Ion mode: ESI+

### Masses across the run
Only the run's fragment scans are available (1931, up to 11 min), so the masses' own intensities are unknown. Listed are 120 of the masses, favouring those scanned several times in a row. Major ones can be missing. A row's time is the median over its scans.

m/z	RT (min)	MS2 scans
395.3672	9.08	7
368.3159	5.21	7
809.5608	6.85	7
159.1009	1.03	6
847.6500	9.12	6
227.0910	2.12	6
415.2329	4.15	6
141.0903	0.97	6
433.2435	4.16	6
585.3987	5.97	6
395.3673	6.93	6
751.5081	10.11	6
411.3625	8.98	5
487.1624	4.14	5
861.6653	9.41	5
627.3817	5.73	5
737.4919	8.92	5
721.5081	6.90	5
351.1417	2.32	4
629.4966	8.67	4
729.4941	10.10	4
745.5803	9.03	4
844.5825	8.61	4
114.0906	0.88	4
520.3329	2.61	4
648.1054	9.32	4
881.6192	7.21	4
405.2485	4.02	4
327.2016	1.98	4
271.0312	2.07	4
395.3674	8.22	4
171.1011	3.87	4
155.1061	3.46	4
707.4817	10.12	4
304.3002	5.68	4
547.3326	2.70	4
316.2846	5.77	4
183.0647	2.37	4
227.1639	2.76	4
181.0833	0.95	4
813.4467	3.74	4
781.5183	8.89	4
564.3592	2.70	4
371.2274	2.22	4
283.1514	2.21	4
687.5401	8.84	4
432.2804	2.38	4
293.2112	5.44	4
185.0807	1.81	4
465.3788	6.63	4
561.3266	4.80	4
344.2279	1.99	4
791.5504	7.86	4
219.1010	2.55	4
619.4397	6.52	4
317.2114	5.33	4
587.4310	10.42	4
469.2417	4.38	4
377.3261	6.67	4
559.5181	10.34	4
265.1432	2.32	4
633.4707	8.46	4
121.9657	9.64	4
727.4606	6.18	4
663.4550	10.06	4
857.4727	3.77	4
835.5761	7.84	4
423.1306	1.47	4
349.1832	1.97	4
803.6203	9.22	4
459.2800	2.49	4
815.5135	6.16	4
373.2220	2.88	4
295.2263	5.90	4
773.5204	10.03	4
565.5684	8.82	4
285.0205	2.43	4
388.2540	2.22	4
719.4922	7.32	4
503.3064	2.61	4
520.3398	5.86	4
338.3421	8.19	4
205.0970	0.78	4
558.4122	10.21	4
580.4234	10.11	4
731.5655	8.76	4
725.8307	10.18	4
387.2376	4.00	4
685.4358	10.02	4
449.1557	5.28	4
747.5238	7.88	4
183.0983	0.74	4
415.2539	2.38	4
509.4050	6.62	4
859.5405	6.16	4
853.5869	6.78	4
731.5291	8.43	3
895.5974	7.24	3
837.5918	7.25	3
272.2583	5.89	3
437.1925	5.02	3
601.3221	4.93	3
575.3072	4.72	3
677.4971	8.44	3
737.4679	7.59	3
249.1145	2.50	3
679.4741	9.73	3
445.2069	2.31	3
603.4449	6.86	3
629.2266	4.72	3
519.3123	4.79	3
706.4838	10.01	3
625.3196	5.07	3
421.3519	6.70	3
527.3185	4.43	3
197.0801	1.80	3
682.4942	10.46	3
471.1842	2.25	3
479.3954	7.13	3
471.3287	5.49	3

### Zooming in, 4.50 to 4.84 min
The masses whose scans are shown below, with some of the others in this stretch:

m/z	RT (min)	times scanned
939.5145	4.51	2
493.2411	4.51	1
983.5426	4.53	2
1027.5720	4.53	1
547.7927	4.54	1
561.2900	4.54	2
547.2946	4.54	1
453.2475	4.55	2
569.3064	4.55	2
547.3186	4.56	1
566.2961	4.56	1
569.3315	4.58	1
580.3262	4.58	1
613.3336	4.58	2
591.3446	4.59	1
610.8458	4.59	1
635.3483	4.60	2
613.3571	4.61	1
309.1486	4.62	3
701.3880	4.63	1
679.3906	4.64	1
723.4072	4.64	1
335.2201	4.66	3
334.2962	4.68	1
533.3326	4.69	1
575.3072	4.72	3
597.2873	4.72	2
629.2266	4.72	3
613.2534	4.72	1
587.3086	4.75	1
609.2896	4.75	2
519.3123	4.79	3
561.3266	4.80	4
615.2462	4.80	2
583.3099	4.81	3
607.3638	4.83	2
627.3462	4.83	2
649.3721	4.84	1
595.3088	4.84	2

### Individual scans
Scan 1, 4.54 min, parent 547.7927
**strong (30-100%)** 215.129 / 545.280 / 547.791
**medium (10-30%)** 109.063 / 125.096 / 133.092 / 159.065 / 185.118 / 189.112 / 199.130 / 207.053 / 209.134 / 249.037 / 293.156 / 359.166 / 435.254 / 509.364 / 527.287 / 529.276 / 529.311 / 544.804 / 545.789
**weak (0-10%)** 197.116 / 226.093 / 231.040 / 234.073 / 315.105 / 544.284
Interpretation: By mass alone: 125.096 C8H13O+.

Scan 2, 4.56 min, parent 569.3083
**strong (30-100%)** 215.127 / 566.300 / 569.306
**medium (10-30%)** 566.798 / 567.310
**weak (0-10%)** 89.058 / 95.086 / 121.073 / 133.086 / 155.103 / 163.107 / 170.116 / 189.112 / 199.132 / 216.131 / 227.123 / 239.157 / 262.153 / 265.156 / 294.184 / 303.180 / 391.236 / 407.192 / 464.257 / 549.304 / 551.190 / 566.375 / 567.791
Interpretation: By mass alone: 163.107 C6H15N2O3+, 133.086 C6H13O3+, 95.086 C7H11+. Often a marker: 133.086 (polyethylene glycol unit); isomers are possible.

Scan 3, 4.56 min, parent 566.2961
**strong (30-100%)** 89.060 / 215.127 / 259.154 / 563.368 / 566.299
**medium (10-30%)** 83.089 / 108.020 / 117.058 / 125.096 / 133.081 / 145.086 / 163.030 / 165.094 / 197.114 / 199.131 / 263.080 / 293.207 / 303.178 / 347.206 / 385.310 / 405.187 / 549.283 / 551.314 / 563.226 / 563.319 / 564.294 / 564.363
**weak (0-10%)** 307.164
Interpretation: By mass alone: 145.086 C7H13O3+, 125.096 C8H13O+, 89.060 C4H9O2+. Often a marker: 89.060 (polyethylene glycol unit); isomers are possible.

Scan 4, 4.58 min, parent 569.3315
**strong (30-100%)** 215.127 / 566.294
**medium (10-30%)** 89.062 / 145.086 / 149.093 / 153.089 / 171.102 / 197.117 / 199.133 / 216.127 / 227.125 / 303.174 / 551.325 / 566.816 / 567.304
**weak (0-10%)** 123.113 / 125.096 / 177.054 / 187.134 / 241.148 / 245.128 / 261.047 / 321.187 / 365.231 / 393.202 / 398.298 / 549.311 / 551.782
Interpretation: The ion is C30H49O10+.

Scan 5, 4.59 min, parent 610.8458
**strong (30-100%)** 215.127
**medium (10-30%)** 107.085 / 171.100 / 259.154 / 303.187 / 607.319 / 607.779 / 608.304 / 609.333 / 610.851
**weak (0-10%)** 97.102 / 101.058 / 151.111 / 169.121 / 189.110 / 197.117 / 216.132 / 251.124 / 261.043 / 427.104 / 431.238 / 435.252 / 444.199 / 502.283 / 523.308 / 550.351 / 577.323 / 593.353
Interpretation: By mass alone: 151.111 C10H15O+, 107.085 C8H11+.

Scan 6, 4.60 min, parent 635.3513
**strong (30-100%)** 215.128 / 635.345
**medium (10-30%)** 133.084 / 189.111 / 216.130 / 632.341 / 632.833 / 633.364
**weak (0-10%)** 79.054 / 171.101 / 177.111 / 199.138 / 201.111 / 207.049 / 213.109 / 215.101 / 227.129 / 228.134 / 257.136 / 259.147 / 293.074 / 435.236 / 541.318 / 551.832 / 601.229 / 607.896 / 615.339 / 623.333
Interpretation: By mass alone: 171.101 C9H15O3+, 79.054 C6H7+.

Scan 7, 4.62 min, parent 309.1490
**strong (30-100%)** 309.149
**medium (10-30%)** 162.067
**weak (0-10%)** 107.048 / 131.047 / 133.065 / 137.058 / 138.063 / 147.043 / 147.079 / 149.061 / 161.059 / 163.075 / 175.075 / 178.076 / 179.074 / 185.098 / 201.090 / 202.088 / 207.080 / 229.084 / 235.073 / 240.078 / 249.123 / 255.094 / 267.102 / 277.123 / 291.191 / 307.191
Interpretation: Likely formula C20H20O3 ([M+H]+, ion C20H21O3+).
Peaks:
309.149: precursor
267.102: C17H15O3+ (loss of C3H6)
240.078: C15H12O3+•
229.084: C14H13O3+ (loss of C6H8)
207.080: C15H11O+ (loss of C5H10O2)
201.090: C13H13O2+ (loss of C7H8O)
178.076: C14H10+•
175.075: C11H11O2+ (loss of C9H10O)
163.075: C10H11O2+ (loss of C10H10O)
162.067: C10H10O2+•
161.059: C10H9O2+ (loss of C10H12O)
147.079: C10H11O+ (loss of C10H10O2)
147.043: C9H7O2+ (loss of C11H14O)
137.058: C8H9O2+ (loss of C12H12O)
133.065: C9H9O+ (loss of C11H12O2)
107.048: C7H7O+

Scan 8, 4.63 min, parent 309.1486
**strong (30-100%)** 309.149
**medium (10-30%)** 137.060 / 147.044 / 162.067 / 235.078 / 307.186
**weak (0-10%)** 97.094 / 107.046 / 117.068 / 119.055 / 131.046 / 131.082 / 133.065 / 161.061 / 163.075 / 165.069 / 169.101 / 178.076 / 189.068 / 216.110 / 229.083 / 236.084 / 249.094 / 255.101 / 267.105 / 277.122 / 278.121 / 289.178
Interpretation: The ion is C20H21O3+.

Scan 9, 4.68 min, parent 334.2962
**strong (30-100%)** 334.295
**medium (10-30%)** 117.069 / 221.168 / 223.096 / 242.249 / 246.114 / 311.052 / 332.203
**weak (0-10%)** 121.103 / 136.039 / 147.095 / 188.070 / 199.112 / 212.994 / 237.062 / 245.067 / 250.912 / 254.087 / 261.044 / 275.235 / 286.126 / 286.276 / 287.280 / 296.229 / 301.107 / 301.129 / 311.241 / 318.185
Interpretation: Tentative composition C18H40NO4+. A better scan would help confirm this.

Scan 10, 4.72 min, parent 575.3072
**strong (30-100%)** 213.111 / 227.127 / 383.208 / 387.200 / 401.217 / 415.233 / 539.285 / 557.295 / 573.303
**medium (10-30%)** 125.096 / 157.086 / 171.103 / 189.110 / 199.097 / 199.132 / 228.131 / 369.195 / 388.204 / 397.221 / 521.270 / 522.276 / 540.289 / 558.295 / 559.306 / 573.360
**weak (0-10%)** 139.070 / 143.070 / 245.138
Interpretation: Tentative composition C28H47O12+.
Peaks:
557.295: C28H45O11+ (loss of H2O)
539.285: C28H43O10+ (loss of 2 H2O)
415.233: C21H35O8+ (loss of C7H12O4)
401.217: C20H33O8+ (loss of C8H14O4)
397.221: C21H33O7+ (loss of C7H14O5)
387.200: C19H31O8+ (loss of C9H16O4)
245.138: C12H21O5+
227.127: C12H19O4+
213.111: C11H17O4+
199.132: C11H19O3+
157.086: C8H13O3+
143.070: C7H11O3+
125.096: C8H13O+

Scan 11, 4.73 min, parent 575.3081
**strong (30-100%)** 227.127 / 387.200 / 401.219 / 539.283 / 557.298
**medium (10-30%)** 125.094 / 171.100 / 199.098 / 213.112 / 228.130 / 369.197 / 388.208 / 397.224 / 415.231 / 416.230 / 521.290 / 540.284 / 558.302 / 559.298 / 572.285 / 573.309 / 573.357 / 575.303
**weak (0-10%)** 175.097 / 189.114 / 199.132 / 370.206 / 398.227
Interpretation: Tentative composition C28H47O12+. A better scan would help confirm this.

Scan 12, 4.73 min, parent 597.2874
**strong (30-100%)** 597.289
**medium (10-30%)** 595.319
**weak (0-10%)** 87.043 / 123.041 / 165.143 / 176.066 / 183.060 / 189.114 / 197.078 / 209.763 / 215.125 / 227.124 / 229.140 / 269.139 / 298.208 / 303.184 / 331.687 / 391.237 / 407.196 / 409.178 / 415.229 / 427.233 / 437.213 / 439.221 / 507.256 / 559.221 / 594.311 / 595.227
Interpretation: Tentative composition C28H46NaO12+. A better scan would help confirm this.

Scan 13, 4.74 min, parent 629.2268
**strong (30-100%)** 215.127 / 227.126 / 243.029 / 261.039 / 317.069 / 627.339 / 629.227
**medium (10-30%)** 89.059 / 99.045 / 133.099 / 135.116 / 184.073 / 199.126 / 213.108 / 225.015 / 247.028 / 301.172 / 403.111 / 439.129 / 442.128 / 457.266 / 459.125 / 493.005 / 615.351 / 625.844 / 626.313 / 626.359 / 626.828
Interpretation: By mass alone: 135.116 C10H15+, 89.059 C4H9O2+. Often a marker: 89.059 (polyethylene glycol unit); isomers are possible.

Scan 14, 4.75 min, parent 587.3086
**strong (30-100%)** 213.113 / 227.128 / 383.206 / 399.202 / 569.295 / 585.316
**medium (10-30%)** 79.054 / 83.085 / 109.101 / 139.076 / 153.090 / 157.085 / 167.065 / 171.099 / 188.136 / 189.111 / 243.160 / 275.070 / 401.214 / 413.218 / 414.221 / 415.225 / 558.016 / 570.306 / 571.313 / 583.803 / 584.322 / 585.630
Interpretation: Neutral losses: H2O to 569.295. By mass alone: 109.101 C8H13+, 83.085 C6H11+, 79.054 C6H7+.

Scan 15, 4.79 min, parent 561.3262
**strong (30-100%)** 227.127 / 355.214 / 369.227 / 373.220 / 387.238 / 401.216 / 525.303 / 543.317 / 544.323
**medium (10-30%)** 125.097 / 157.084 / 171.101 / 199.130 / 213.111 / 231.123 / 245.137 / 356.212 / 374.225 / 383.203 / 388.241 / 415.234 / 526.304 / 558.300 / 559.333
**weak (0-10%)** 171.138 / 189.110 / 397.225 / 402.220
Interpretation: Tentative composition C28H49O11+.
Peaks:
543.317: C28H47O10+ (loss of H2O)
525.303: C28H45O9+ (loss of 2 H2O)
401.216: C20H33O8+ (loss of C8H16O3)
387.238: C20H35O7+ (loss of C8H14O4)
383.203: C20H31O7+ (loss of C8H18O4)
373.220: C19H33O7+ (loss of C9H16O4)
369.227: C20H33O6+ (loss of C8H16O5)
245.137: C12H21O5+
227.127: C12H19O4+
213.111: C11H17O4+
171.138: C10H19O2+
171.101: C9H15O3+

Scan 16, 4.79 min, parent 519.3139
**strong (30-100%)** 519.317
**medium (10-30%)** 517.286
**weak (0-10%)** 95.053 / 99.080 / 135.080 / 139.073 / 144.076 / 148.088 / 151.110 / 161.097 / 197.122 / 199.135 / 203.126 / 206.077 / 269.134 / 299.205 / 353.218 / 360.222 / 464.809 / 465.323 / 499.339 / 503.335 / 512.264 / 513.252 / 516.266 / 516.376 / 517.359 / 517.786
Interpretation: By mass alone: 144.076 C5H10N3O2+, 135.080 C9H11O+, 99.080 C6H11O+.

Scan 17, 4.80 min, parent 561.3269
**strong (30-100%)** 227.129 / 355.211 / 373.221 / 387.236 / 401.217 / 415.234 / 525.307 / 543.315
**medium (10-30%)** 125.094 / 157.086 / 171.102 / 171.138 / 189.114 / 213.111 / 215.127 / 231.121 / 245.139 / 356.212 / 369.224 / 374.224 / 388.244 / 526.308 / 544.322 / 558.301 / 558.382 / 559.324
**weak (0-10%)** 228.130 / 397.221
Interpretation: Tentative composition C28H49O11+.
Peaks:
544.322: C28H48O10+•
543.315: C28H47O10+ (loss of H2O)
401.217: C20H33O8+ (loss of C8H16O3)
397.221: C21H33O7+ (loss of C7H16O4)
387.236: C20H35O7+ (loss of C8H14O4)
373.221: C19H33O7+ (loss of C9H16O4)
355.211: C19H31O6+
245.139: C12H21O5+
231.121: C11H19O5+
215.127: C11H19O4+
213.111: C11H17O4+
171.138: C10H19O2+
157.086: C8H13O3+

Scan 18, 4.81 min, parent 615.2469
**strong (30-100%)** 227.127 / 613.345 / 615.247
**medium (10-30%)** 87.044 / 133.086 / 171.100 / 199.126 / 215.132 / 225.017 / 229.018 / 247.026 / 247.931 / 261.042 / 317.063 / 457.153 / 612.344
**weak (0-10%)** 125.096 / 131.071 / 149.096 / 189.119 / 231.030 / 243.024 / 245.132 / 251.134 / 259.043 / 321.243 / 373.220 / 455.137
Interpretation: By mass alone: 149.096 C10H13O+, 133.086 C6H13O3+, 125.096 C8H13O+, 87.044 C4H7O2+. Often a marker: 133.086 (polyethylene glycol unit); isomers are possible.

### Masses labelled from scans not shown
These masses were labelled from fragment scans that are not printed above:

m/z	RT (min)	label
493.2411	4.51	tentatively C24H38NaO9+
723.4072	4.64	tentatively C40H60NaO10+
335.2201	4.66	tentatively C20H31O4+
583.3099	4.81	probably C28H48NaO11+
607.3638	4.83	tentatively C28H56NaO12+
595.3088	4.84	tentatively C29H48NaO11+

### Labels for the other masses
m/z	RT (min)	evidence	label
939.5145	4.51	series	probably an ethoxylated polymer, in a series with steps of C2H4O
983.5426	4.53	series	probably an ethoxylated polymer, in a series with steps of C2H4O
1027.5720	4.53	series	probably an ethoxylated polymer, in a series with steps of C2H4O
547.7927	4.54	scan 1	not assigned
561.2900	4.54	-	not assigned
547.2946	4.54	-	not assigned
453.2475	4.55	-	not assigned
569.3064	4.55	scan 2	not assigned
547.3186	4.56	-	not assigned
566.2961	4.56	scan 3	not assigned
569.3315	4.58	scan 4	probably C30H49O10+
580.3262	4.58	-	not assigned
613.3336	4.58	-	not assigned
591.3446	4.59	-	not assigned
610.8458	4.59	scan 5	not assigned
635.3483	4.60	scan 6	not assigned
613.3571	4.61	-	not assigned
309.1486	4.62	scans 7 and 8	probably C20H20O3 [M+H]+
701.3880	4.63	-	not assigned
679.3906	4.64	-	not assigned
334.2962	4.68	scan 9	tentatively C18H40NO4+
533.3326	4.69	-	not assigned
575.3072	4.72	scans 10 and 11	tentatively C28H47O12+
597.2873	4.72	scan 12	tentatively C28H46NaO12+
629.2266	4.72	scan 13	not assigned
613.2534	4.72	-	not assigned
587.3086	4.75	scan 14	not assigned
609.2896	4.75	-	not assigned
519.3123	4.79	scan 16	not assigned
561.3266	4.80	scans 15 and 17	tentatively C28H49O11+
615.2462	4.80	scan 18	not assigned
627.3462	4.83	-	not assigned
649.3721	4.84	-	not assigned